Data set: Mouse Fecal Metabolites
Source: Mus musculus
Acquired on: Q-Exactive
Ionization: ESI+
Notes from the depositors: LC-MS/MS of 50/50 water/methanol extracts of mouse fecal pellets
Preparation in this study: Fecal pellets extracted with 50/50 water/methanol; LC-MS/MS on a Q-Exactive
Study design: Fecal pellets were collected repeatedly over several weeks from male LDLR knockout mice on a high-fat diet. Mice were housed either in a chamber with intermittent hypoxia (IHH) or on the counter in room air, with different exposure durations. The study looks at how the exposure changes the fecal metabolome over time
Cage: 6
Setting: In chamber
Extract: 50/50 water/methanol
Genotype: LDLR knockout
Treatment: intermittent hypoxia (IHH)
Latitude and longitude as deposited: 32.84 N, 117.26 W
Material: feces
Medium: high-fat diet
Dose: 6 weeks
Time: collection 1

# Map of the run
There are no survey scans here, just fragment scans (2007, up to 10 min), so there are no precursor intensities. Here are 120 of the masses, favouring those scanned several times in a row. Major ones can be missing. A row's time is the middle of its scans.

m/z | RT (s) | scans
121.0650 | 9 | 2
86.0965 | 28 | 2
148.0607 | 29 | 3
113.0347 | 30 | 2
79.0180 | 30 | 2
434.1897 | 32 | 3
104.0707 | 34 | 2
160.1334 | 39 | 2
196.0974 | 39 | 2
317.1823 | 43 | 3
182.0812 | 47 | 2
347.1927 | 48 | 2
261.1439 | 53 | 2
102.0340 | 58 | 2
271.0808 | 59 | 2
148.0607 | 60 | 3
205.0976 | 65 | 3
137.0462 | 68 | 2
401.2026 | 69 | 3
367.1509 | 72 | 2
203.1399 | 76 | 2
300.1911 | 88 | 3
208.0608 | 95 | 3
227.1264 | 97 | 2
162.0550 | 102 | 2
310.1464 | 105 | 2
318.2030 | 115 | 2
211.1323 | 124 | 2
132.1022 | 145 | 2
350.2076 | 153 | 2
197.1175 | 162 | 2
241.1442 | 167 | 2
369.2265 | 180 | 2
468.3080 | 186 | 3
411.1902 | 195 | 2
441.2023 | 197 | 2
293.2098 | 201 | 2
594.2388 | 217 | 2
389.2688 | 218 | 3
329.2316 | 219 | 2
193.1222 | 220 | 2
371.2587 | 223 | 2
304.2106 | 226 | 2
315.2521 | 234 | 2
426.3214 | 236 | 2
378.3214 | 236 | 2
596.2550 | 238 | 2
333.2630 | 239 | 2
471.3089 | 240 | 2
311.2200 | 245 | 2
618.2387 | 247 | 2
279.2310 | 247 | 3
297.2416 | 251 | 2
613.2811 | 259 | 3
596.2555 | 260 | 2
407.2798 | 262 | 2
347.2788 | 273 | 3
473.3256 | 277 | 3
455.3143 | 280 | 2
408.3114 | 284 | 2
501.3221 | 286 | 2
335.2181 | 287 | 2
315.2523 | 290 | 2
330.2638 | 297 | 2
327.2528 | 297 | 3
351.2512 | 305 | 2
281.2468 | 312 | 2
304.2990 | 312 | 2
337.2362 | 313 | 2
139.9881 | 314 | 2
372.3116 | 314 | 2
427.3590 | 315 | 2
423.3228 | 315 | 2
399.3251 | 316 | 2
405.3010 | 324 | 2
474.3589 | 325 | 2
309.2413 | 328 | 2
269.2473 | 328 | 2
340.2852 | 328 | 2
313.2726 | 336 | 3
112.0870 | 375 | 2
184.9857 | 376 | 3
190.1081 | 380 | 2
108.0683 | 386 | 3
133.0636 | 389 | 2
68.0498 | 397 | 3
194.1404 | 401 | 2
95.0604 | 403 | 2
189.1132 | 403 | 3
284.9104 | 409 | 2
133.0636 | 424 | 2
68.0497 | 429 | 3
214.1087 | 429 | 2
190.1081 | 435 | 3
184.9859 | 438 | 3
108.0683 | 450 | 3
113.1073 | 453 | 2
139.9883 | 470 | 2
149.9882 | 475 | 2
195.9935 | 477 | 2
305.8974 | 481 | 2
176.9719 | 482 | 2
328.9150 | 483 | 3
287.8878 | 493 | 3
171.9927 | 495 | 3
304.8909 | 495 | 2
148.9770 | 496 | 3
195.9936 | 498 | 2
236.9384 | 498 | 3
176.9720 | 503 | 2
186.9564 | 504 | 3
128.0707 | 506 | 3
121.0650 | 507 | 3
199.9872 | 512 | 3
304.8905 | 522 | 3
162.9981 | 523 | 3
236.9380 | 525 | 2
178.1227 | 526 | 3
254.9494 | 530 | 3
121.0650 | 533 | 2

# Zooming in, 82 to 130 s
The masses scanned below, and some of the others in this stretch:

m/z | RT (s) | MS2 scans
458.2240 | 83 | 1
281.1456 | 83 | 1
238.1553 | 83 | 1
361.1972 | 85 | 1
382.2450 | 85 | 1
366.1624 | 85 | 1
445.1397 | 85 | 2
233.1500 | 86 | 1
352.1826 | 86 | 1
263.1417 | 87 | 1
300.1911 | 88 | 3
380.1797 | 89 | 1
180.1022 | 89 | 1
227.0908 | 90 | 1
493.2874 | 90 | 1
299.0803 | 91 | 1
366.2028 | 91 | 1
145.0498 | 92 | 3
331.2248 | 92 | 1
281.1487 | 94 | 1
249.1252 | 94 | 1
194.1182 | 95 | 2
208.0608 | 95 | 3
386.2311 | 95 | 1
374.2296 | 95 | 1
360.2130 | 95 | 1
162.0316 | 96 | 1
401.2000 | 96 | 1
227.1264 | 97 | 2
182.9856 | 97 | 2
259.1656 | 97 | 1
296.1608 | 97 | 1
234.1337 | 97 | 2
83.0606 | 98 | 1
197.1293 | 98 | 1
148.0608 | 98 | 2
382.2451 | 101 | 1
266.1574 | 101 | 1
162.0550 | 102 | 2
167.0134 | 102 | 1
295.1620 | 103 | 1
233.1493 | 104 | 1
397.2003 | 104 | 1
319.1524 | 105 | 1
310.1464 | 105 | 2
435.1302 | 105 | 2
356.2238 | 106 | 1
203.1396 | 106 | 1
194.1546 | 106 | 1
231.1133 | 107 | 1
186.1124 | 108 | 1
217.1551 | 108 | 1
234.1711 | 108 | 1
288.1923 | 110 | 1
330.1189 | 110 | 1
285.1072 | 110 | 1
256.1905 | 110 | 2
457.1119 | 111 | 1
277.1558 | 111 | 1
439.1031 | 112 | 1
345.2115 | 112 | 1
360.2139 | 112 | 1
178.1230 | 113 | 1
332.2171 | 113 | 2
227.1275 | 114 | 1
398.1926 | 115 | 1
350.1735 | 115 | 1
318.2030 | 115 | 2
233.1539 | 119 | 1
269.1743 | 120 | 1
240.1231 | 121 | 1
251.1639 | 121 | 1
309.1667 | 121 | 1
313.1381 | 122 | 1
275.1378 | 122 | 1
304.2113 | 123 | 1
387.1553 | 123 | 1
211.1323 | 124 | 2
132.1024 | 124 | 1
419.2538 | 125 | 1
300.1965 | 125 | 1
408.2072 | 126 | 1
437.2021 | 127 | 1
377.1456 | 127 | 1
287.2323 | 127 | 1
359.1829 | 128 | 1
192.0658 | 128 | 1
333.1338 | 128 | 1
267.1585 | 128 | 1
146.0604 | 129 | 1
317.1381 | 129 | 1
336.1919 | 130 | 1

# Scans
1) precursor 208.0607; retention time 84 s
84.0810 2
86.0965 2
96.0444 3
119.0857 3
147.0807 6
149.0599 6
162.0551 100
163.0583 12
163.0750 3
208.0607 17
C10H10NO4+; most likely C10H9NO4 as [M+H]+. No structure assigned.
Annotated peaks:
208.0607 = C10H10NO4+ precursor
162.0551 = C9H8NO2+
149.0599 = C9H9O2+

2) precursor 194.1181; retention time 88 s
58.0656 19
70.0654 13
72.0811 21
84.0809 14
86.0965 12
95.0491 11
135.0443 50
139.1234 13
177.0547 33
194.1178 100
C11H16NO2+; most likely C11H15NO2 as [M+H]+. No structure assigned.
Annotated peaks:
194.1178 = C11H16NO2+ precursor
135.0443 = C8H7O2+
95.0491 = C6H7O+
86.0965 = C5H12N+
84.0809 = C5H10N+
72.0811 = C4H10N+
70.0654 = C4H8N+
58.0656 = C3H8N+

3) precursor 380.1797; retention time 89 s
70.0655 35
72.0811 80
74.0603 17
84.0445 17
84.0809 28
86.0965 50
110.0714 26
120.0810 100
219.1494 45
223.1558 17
Tentatively Val-Phe-Asp, CC(C)C(N)C(=O)NC(Cc1ccccc1)C(=O)NC(CC(=O)O)C(=O)O or a related isomer (C18H25N3O6, [M+H]+).
Annotated peaks:
219.1494 = C13H19N2O+
120.0810 = C8H10N+
110.0714 = C5H8N3+
86.0965 = C5H12N+
84.0809 = C5H10N+
84.0445 = C4H6NO+
74.0603 = C3H8NO+
72.0811 = C4H10N+
70.0655 = C4H8N+

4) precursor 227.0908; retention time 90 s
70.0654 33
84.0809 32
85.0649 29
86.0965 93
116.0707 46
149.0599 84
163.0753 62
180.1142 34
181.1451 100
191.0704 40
Neutral losses: 2 H2O to 191.0704, CH2O2 + H2O to 163.0753. By mass alone: 116.0707 C5H10NO2+, 84.0809 C5H10N+, 70.0654 C4H8N+. No formula scored well. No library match.

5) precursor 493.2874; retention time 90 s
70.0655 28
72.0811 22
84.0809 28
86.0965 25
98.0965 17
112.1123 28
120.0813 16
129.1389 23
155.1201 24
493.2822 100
By mass alone: 129.1389 C7H17N2+, 120.0813 C8H10N+, 112.1123 C7H14N+, 98.0965 C6H12N+, 86.0965 C5H12N+, 84.0809 C5H10N+, 72.0811 C4H10N+, 70.0655 C4H8N+. Formula candidates: C21H41N4O9+ 0.24. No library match.

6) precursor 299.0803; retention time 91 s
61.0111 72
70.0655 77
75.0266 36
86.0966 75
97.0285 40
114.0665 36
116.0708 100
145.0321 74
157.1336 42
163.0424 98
[M+H]+ of C11H14N4O4S; best candidate, uncertain: 5'-Methylthioinosine, CSCC1OC(n2cnc3c(=O)[nH]cnc32)C(O)C1O.
Annotated peaks:
163.0424 = C6H11O3S+
145.0321 = C6H9O2S+
116.0708 = C5H10NO2+
114.0665 = C4H8N3O+
97.0285 = C5H5O2+
86.0966 = C5H12N+
75.0266 = C3H7S+
70.0655 = C4H8N+
61.0111 = C2H5S+
Possible structures for C11H14N4O4S [M+H]+ (probability):
5'-Methylthioinosine, CSCC1OC(n2cnc3c(=O)[nH]cnc32)C(O)C1O (67%)
CSC1OC(Cn2cnc3c(=O)[nH]cnc32)C(O)C1O (6%)
not listed (27%)

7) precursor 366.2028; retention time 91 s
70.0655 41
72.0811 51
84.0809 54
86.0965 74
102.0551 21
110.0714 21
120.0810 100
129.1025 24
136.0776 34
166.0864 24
C18H28N3O5+; most likely C18H27N3O5 as [M+H]+. No structure assigned. This scan alone may not settle the call.
Annotated peaks:
166.0864 = C9H12NO2+
129.1025 = C6H13N2O+
120.0810 = C8H10N+
110.0714 = C5H8N3+
102.0551 = C4H8NO2+
86.0965 = C5H12N+
84.0809 = C5H10N+
72.0811 = C4H10N+
70.0655 = C4H8N+

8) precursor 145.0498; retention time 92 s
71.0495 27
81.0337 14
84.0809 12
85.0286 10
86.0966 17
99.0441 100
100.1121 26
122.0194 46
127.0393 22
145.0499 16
Neutral losses: H2O to 127.0393, CH2O2 to 99.0441, CH2O2 + H2O to 81.0337, C2H2O3 to 71.0495. By mass alone: 85.0286 C4H5O2+. No formula scored well. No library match.

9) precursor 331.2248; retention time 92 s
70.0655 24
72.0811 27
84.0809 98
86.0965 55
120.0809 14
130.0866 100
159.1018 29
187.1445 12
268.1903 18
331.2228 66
Best ion formula, uncertain: C16H31N2O5+. This scan alone may not settle the call.
Annotated peaks:
331.2228 = C16H31N2O5+ precursor
268.1903 = C15H26NO3+
187.1445 = C9H19N2O2+
159.1018 = C8H15O3+
130.0866 = C6H12NO2+
120.0809 = C8H10N+
86.0965 = C5H12N+
84.0809 = C5H10N+
72.0811 = C4H10N+
70.0655 = C4H8N+

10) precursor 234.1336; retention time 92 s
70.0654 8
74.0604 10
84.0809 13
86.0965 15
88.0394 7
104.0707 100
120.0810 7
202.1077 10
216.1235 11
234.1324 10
[M+H]+ of C10H19NO5; best candidate, uncertain: Methyl pantothenate, COC(=O)CCNC(=O)C(O)C(C)(C)CO.
Annotated peaks:
234.1324 = C10H20NO5+ precursor
216.1235 = C10H18NO4+
202.1077 = C9H16NO4+
120.0810 = C8H10N+
104.0707 = C4H10NO2+
88.0394 = C3H6NO2+
86.0965 = C5H12N+
84.0809 = C5H10N+
74.0604 = C3H8NO+
70.0654 = C4H8N+
Possible structures for C10H19NO5 [M+H]+ (probability):
Methyl pantothenate, COC(=O)CCNC(=O)C(O)C(C)(C)CO (63%)
CC(CC(=O)O)NC(=O)C(O)C(C)(C)CO (6%)
not listed (31%)

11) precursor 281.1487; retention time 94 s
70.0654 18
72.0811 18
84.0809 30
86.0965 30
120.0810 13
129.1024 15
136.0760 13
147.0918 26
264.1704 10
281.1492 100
C14H21N2O4+; most likely C14H20N2O4 as [M+H]+. No structure assigned. Class: Carboxylic acids and derivatives.
Annotated peaks:
281.1492 = C14H21N2O4+ precursor
147.0918 = C9H11N2+
136.0760 = C8H10NO+
129.1024 = C6H13N2O+
120.0810 = C8H10N+
86.0965 = C5H12N+
84.0809 = C5H10N+
72.0811 = C4H10N+
70.0654 = C4H8N+

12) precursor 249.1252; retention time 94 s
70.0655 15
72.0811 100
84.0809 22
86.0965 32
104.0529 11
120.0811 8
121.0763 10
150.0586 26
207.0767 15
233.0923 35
C10H21N2O3S+; most likely C10H20N2O3S as [M+H]+. No structure assigned.
Annotated peaks:
150.0586 = C5H12NO2S+
121.0763 = C7H9N2+
120.0811 = C8H10N+
104.0529 = C4H10NS+
86.0965 = C5H12N+
84.0809 = C5H10N+
72.0811 = C4H10N+
70.0655 = C4H8N+

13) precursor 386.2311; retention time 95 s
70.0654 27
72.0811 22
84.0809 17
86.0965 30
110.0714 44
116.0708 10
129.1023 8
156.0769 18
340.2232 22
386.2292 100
C18H32N3O6+; most likely C18H31N3O6 as [M+H]+. No structure assigned.
Annotated peaks:
386.2292 = C18H32N3O6+ precursor
340.2232 = C17H30N3O4+
156.0769 = C6H10N3O2+
129.1023 = C6H13N2O+
116.0708 = C5H10NO2+
110.0714 = C5H8N3+
86.0965 = C5H12N+
84.0809 = C5H10N+
72.0811 = C4H10N+
70.0654 = C4H8N+

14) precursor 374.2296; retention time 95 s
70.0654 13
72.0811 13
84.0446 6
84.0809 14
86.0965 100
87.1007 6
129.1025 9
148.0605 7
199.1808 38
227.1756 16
Tentatively Ile-Ile-Glu, CCC(C)C(N)C(=O)NC(C(=O)NC(CCC(=O)O)C(=O)O)C(C)CC or a related isomer (C17H31N3O6, [M+H]+).
Annotated peaks:
227.1756 = C12H23N2O2+
199.1808 = C11H23N2O+
148.0605 = C5H10NO4+
129.1025 = C6H13N2O+
86.0965 = C5H12N+
84.0809 = C5H10N+
84.0446 = C4H6NO+
72.0811 = C4H10N+
70.0654 = C4H8N+
Possible structures for C17H31N3O6 [M+H]+ (probability):
Ile-Ile-Glu, CCC(C)C(N)C(=O)NC(C(=O)NC(CCC(=O)O)C(=O)O)C(C)CC (16%)
Leu-Leu-Glu, CC(C)CC(N)C(=O)NC(CC(C)C)C(=O)NC(CCC(=O)O)C(=O)O (10%)
Ile-Leu-Glu, CCC(C)C(N)C(=O)NC(CC(C)C)C(=O)NC(CCC(=O)O)C(=O)O (7%)
Leu-Ile-Glu, CCC(C)C(NC(=O)C(N)CC(C)C)C(=O)NC(CCC(=O)O)C(=O)O (5%)
not listed (62%)

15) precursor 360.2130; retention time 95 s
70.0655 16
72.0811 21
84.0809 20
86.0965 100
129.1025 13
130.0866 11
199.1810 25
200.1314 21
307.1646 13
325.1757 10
Tentatively Leu-Leu-Asp, CC(C)CC(N)C(=O)NC(CC(C)C)C(=O)NC(CC(=O)O)C(=O)O or a related isomer (C16H29N3O6, [M+H]+).
Annotated peaks:
325.1757 = C16H25N2O5+
307.1646 = C16H23N2O4+
199.1810 = C11H23N2O+
130.0866 = C6H12NO2+
129.1025 = C6H13N2O+
86.0965 = C5H12N+
84.0809 = C5H10N+
72.0811 = C4H10N+
70.0655 = C4H8N+
Possible structures for C16H29N3O6 [M+H]+ (probability):
Leu-Leu-Asp, CC(C)CC(N)C(=O)NC(CC(C)C)C(=O)NC(CC(=O)O)C(=O)O (30%)
Leu-Ile-Asp, CCC(C)C(NC(=O)C(N)CC(C)C)C(=O)NC(CC(=O)O)C(=O)O (7%)
Ile-Leu-Asp, CCC(C)C(N)C(=O)NC(CC(C)C)C(=O)NC(CC(=O)O)C(=O)O (5%)
Ile-Ile-Asp, CCC(C)C(N)C(=O)NC(C(=O)NC(CC(=O)O)C(=O)O)C(C)CC (5%)
not listed (53%)

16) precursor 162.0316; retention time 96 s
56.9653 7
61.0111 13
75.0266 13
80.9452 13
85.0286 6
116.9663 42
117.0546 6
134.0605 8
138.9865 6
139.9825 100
By mass alone: 85.0286 C4H5O2+. No formula scored well. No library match.

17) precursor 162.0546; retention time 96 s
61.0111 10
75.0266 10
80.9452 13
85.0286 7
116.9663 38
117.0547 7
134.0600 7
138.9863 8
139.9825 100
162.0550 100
Best ion formula, uncertain: C9H8NO2+. This scan alone may not settle the call. Some main peaks are unassigned, so the spectrum may be mixed.

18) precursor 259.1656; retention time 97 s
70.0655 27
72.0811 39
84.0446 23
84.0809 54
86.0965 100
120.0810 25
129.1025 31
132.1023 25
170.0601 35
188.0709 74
Best ion formula, uncertain: C12H23N2O4+. This spectrum alone may not be enough to confirm it.
Annotated peaks:
132.1023 = C6H14NO2+
129.1025 = C6H13N2O+
120.0810 = C8H10N+
86.0965 = C5H12N+
84.0809 = C5H10N+
84.0446 = C4H6NO+
72.0811 = C4H10N+
70.0655 = C4H8N+

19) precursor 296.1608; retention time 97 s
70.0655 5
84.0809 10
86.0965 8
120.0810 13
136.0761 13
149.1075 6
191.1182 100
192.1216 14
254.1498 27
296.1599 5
Best ion formula, uncertain: C14H22N3O4+.
Annotated peaks:
296.1599 = C14H22N3O4+ precursor
254.1498 = C12H20N3O3+
191.1182 = C11H15N2O+
149.1075 = C9H13N2+
136.0761 = C8H10NO+
120.0810 = C8H10N+
86.0965 = C5H12N+
84.0809 = C5H10N+
70.0655 = C4H8N+
Possible structures for C14H18N2O4 [M+NH4]+ (probability):
2-(2-acetamidopropanoylamino)-3-phenylpropanoic acid, CC(=O)NC(C)C(=O)NC(Cc1ccccc1)C(=O)O (15%)
not listed (85%)

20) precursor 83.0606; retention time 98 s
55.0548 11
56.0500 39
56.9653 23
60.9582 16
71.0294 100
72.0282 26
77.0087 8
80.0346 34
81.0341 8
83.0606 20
Neutral losses: HCN to 56.0500. By mass alone: 56.0500 C3H6N+, 55.0548 C4H7+. No formula scored well. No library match.

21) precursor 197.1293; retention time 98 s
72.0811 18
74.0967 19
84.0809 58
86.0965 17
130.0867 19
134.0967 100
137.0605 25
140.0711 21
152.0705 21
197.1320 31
Best ion formula, uncertain: C10H17N2O2+.
Annotated peaks:
152.0705 = C8H10NO2+
140.0711 = C7H10NO2+
137.0605 = C8H9O2+
134.0967 = C9H12N+
130.0867 = C6H12NO2+
86.0965 = C5H12N+
84.0809 = C5H10N+
74.0967 = C4H12N+
72.0811 = C4H10N+
Possible structures for C10H16N2O2 [M+H]+ (probability):
Amyclenomycin, NC1C=CC(CCC(N)C(=O)O)C=C1 (7%)
alpha-Amino-1H-pyrrole-1-hexanoic acid, NC(CCCCn1cccc1)C(=O)O (4%)
not listed (89%)

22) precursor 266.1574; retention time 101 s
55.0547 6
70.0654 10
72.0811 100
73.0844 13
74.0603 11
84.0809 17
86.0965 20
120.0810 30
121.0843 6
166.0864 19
Tentatively Valylphenylalanine, CC(C)C(N)C(=O)NC(Cc1ccccc1)C(=O)O or a related isomer (C14H20N2O3, [M+H]+). What was isolated is the M+1 isotope of that ion.

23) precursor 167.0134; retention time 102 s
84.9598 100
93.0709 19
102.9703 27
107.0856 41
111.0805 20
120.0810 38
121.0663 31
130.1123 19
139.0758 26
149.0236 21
Probably not a sample metabolite as such: calcium adduct ion, CaC5H7N2O2+. This scan alone may not settle the call.

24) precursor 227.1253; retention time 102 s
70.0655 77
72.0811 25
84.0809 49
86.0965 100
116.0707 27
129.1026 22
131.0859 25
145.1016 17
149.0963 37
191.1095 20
By mass alone: 86.0965 C5H12N+, 84.0809 C5H10N+, 72.0811 C4H10N+, 70.0655 C4H8N+. No formula scored well. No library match.

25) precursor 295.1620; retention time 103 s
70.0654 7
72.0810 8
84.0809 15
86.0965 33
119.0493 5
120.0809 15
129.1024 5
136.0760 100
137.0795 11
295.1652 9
Tentatively H-Tyr-Leu-OH, CC(C)CC(NC(=O)C(N)Cc1ccc(O)cc1)C(=O)O or a related isomer (C15H22N2O4, [M+H]+).
Annotated peaks:
295.1652 = C15H23N2O4+ precursor
136.0760 = C8H10NO+
129.1024 = C6H13N2O+
120.0809 = C8H10N+
119.0493 = C8H7O+
86.0965 = C5H12N+
84.0809 = C5H10N+
72.0810 = C4H10N+
70.0654 = C4H8N+
Possible structures for C15H22N2O4 [M+H]+ (probability):
H-Tyr-Leu-OH, CC(C)CC(NC(=O)C(N)Cc1ccc(O)cc1)C(=O)O (8%)
H-Leu-Tyr-OH, CC(C)CC(N)C(=O)NC(Cc1ccc(O)cc1)C(=O)O (4%)
not listed (88%)

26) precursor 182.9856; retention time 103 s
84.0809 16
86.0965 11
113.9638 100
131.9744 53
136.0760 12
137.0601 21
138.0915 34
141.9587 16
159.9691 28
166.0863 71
Probably not a sample metabolite as such: iron adduct ion, FeC5H7N2O2+. This scan alone may not settle the call.

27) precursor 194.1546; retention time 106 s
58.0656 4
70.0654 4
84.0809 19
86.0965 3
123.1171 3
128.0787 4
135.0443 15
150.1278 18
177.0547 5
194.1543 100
Best ion formula, uncertain: C12H20NO+. This spectrum alone may not be enough to confirm it.
Annotated peaks:
194.1543 = C12H20NO+ precursor
150.1278 = C10H16N+
123.1171 = C9H15+
86.0965 = C5H12N+
84.0809 = C5H10N+
70.0654 = C4H8N+
58.0656 = C3H8N+

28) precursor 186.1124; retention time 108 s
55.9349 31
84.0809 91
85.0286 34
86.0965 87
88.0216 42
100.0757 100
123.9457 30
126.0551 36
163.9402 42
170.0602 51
C9H16NO3+; most likely C9H15NO3 as [M+H]+. No structure assigned.
Annotated peaks:
126.0551 = C6H8NO2+
100.0757 = C5H10NO+
86.0965 = C5H12N+
85.0286 = C4H5O2+
84.0809 = C5H10N+

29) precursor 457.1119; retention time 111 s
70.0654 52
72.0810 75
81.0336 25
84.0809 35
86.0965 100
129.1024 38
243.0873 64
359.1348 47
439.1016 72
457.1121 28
Likely flavin mononucleotide, Cc1cc2nc3c(O)nc(=O)nc-3n(CC(O)C(O)C(O)COP(=O)(O)O)c2cc1C (C17H21N4O9P, [M+H]+).
Annotated peaks:
457.1121 = C17H22N4O9P+ precursor
439.1016 = C17H20N4O8P+
359.1348 = C17H19N4O5+
129.1024 = C6H13N2O+
86.0965 = C5H12N+
84.0809 = C5H10N+
81.0336 = C5H5O+
72.0810 = C4H10N+
70.0654 = C4H8N+
Possible structures for C17H21N4O9P [M+H]+ (probability):
flavin mononucleotide, Cc1cc2nc3c(O)nc(=O)nc-3n(CC(O)C(O)C(O)COP(=O)(O)O)c2cc1C (85%)
Cc1cc2nc3c(=O)[nH]c(=O)nc-3n(CC(O)C(OP(=O)(O)O)C(O)CO)c2cc1C (4%)
not listed (11%)

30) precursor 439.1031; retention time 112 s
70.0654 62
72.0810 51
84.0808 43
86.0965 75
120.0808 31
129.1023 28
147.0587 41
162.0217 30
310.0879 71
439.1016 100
Comes out with scan 29, and together they fit one molecule, C17H21N4O9P, as [M+H]+ there and [M+H-H2O]+ here. Going by this scan only: By mass alone: 120.0808 C8H10N+, 86.0965 C5H12N+, 84.0808 C5H10N+, 72.0810 C4H10N+, 70.0654 C4H8N+. No formula scored well. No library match.

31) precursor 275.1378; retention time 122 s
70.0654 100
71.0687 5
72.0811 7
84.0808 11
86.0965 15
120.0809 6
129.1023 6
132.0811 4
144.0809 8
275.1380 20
Ion formula C15H19N2O3+; adduct and structure open. Class: Carboxylic acids and derivatives.
Annotated peaks:
275.1380 = C15H19N2O3+ precursor
144.0809 = C10H10N+
129.1023 = C6H13N2O+
120.0809 = C8H10N+
86.0965 = C5H12N+
84.0808 = C5H10N+
72.0811 = C4H10N+
70.0654 = C4H8N+

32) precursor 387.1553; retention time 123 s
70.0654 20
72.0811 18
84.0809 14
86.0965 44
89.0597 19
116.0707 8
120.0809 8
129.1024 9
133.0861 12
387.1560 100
Best ion formula, uncertain: C20H23N2O6+. Another ion of the same compound would help confirm this.
Annotated peaks:
387.1560 = C20H23N2O6+ precursor
133.0861 = C6H13O3+
129.1024 = C6H13N2O+
120.0809 = C8H10N+
116.0707 = C5H10NO2+
89.0597 = C4H9O2+
86.0965 = C5H12N+
84.0809 = C5H10N+
72.0811 = C4H10N+
70.0654 = C4H8N+

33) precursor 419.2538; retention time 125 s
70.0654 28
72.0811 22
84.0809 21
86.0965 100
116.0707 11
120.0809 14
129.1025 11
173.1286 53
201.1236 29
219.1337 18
Best ion formula, uncertain: C18H35N4O7+.
Annotated peaks:
219.1337 = C9H19N2O4+
201.1236 = C9H17N2O3+
173.1286 = C8H17N2O2+
129.1025 = C6H13N2O+
120.0809 = C8H10N+
116.0707 = C5H10NO2+
86.0965 = C5H12N+
84.0809 = C5H10N+
72.0811 = C4H10N+
70.0654 = C4H8N+

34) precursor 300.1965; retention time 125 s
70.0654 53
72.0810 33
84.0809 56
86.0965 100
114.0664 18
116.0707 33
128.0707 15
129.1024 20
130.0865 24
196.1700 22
By mass alone: 116.0707 C5H10NO2+, 86.0965 C5H12N+, 84.0809 C5H10N+, 72.0810 C4H10N+, 70.0654 C4H8N+. Formula candidates: C19H26NO2+ 0.32. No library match.

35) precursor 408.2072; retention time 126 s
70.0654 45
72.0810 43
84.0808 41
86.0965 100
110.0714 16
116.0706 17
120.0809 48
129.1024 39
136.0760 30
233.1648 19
Ion formula C18H31N3NaO6+; adduct and structure open. Another ion of the same compound would help confirm this.
Annotated peaks:
233.1648 = C14H21N2O+
136.0760 = C8H10NO+
129.1024 = C6H13N2O+
120.0809 = C8H10N+
116.0706 = C5H10NO2+
110.0714 = C5H8N3+
86.0965 = C5H12N+
84.0808 = C5H10N+
72.0810 = C4H10N+
70.0654 = C4H8N+

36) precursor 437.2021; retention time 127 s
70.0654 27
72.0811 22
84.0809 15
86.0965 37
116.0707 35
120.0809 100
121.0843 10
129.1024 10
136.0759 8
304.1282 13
By mass alone: 120.0809 C8H10N+, 116.0707 C5H10NO2+, 86.0965 C5H12N+, 84.0809 C5H10N+, 72.0811 C4H10N+, 70.0654 C4H8N+. Formula candidates: C20H29N4O7+ 0.08. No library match.

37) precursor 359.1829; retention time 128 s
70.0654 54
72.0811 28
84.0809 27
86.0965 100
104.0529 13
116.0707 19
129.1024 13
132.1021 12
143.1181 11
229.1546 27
By mass alone: 116.0707 C5H10NO2+, 86.0965 C5H12N+, 84.0809 C5H10N+, 72.0811 C4H10N+, 70.0654 C4H8N+. No formula scored well. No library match.

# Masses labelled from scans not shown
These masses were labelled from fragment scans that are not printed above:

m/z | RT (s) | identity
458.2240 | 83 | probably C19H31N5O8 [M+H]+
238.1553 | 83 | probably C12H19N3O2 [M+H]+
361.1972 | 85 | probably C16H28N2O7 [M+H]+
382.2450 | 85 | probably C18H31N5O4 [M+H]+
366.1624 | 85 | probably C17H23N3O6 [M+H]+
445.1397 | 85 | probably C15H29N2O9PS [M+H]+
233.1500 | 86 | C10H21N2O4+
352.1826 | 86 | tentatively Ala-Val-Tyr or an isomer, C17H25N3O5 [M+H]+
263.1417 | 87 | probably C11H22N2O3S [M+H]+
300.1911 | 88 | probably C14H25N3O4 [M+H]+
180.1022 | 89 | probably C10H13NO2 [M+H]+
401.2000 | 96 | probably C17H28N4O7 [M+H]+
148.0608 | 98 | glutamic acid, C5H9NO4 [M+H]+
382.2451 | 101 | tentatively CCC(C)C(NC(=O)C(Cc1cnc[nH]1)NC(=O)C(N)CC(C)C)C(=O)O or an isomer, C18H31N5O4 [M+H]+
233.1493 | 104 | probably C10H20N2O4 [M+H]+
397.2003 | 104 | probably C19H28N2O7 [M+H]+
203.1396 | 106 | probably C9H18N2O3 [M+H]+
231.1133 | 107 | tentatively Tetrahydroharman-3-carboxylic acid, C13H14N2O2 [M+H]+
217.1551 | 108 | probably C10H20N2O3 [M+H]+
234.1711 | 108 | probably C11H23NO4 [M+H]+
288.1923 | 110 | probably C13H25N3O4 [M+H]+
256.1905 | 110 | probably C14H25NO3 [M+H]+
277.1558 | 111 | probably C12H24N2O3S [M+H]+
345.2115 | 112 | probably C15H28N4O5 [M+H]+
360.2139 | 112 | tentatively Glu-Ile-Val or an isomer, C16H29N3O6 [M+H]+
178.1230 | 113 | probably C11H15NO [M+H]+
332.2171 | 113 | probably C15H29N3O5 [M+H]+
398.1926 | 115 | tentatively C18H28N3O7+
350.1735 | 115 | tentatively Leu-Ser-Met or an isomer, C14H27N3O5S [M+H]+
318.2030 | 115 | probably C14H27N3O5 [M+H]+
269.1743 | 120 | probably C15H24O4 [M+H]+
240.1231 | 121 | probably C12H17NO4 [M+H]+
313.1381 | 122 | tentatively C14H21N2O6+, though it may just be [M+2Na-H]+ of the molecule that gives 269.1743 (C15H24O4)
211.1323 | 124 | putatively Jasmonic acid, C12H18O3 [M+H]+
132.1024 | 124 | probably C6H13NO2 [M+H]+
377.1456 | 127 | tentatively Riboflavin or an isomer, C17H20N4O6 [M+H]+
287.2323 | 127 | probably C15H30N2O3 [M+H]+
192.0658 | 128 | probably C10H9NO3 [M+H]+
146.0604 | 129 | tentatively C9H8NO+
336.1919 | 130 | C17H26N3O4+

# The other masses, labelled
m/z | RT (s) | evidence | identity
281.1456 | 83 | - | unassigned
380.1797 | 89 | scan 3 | tentatively Val-Phe-Asp or an isomer, C18H25N3O6 [M+H]+
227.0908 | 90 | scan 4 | unassigned
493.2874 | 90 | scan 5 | unassigned
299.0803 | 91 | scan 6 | tentatively 5'-Methylthioinosine, C11H14N4O4S [M+H]+
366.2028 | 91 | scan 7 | probably C18H27N3O5 [M+H]+
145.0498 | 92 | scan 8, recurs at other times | unassigned (perhaps background, or a peak's tail)
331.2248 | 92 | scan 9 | tentatively C16H31N2O5+
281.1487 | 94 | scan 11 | probably C14H20N2O4 [M+H]+
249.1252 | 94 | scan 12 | probably C10H20N2O3S [M+H]+
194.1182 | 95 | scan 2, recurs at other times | probably C11H15NO2 [M+H]+ (perhaps background, or a peak's tail)
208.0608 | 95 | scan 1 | probably C10H9NO4 [M+H]+
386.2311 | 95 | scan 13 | probably C18H31N3O6 [M+H]+
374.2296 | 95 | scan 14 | tentatively Ile-Ile-Glu or an isomer, C17H31N3O6 [M+H]+
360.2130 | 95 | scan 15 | tentatively Leu-Leu-Asp or an isomer, C16H29N3O6 [M+H]+
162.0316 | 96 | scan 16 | unassigned
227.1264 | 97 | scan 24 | unassigned
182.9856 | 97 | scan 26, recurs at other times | probably an iron adduct ion (perhaps background, or a peak's tail)
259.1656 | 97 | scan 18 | tentatively C12H23N2O4+
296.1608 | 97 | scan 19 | tentatively C14H22N3O4+
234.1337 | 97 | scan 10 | tentatively Methyl pantothenate, C10H19NO5 [M+H]+
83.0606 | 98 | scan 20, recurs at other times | unassigned (perhaps background, or a peak's tail)
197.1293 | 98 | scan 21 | tentatively C10H17N2O2+
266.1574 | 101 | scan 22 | perhaps an isotope peak of C14H21N2O3+
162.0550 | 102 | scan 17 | tentatively C9H8NO2+ (the spectrum may be mixed)
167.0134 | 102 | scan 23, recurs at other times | probably a calcium adduct ion (perhaps background, or a peak's tail)
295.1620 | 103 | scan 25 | tentatively H-Tyr-Leu-OH or an isomer, C15H22N2O4 [M+H]+
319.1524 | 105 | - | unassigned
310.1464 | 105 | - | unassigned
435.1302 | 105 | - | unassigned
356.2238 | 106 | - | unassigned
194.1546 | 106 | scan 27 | tentatively C12H20NO+
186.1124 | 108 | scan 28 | probably C9H15NO3 [M+H]+
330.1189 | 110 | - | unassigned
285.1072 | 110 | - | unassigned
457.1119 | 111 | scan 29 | likely flavin mononucleotide, C17H21N4O9P [M+H]+
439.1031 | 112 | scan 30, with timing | probably [M+H-H2O]+ of the molecule that gives 457.1119 (likely flavin mononucleotide)
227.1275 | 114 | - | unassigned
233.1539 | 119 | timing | probably [M+H-2H2O]+ of the molecule that gives 269.1743 (C15H24O4)
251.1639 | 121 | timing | probably [M+H-H2O]+ of the molecule that gives 269.1743 (C15H24O4)
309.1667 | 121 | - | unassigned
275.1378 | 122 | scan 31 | C15H19N2O3+
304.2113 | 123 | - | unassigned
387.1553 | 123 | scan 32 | tentatively C20H23N2O6+
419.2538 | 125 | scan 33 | tentatively C18H35N4O7+
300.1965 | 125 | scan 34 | unassigned
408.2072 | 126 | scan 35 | probably C18H31N3NaO6+
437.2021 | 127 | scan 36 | unassigned
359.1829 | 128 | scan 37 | unassigned
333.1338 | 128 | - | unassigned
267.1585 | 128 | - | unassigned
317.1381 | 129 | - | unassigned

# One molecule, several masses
- At 111 s, 2 masses probably come from one molecule, likely flavin mononucleotide (C17H21N4O9P): 457.1119 [M+H]+ and 439.1031 [M+H-H2O]+.
- At 120 s, 3 masses probably come from one molecule, C15H24O4: 269.1743 [M+H]+, 251.1639 [M+H-H2O]+ and 233.1539 [M+H-2H2O]+.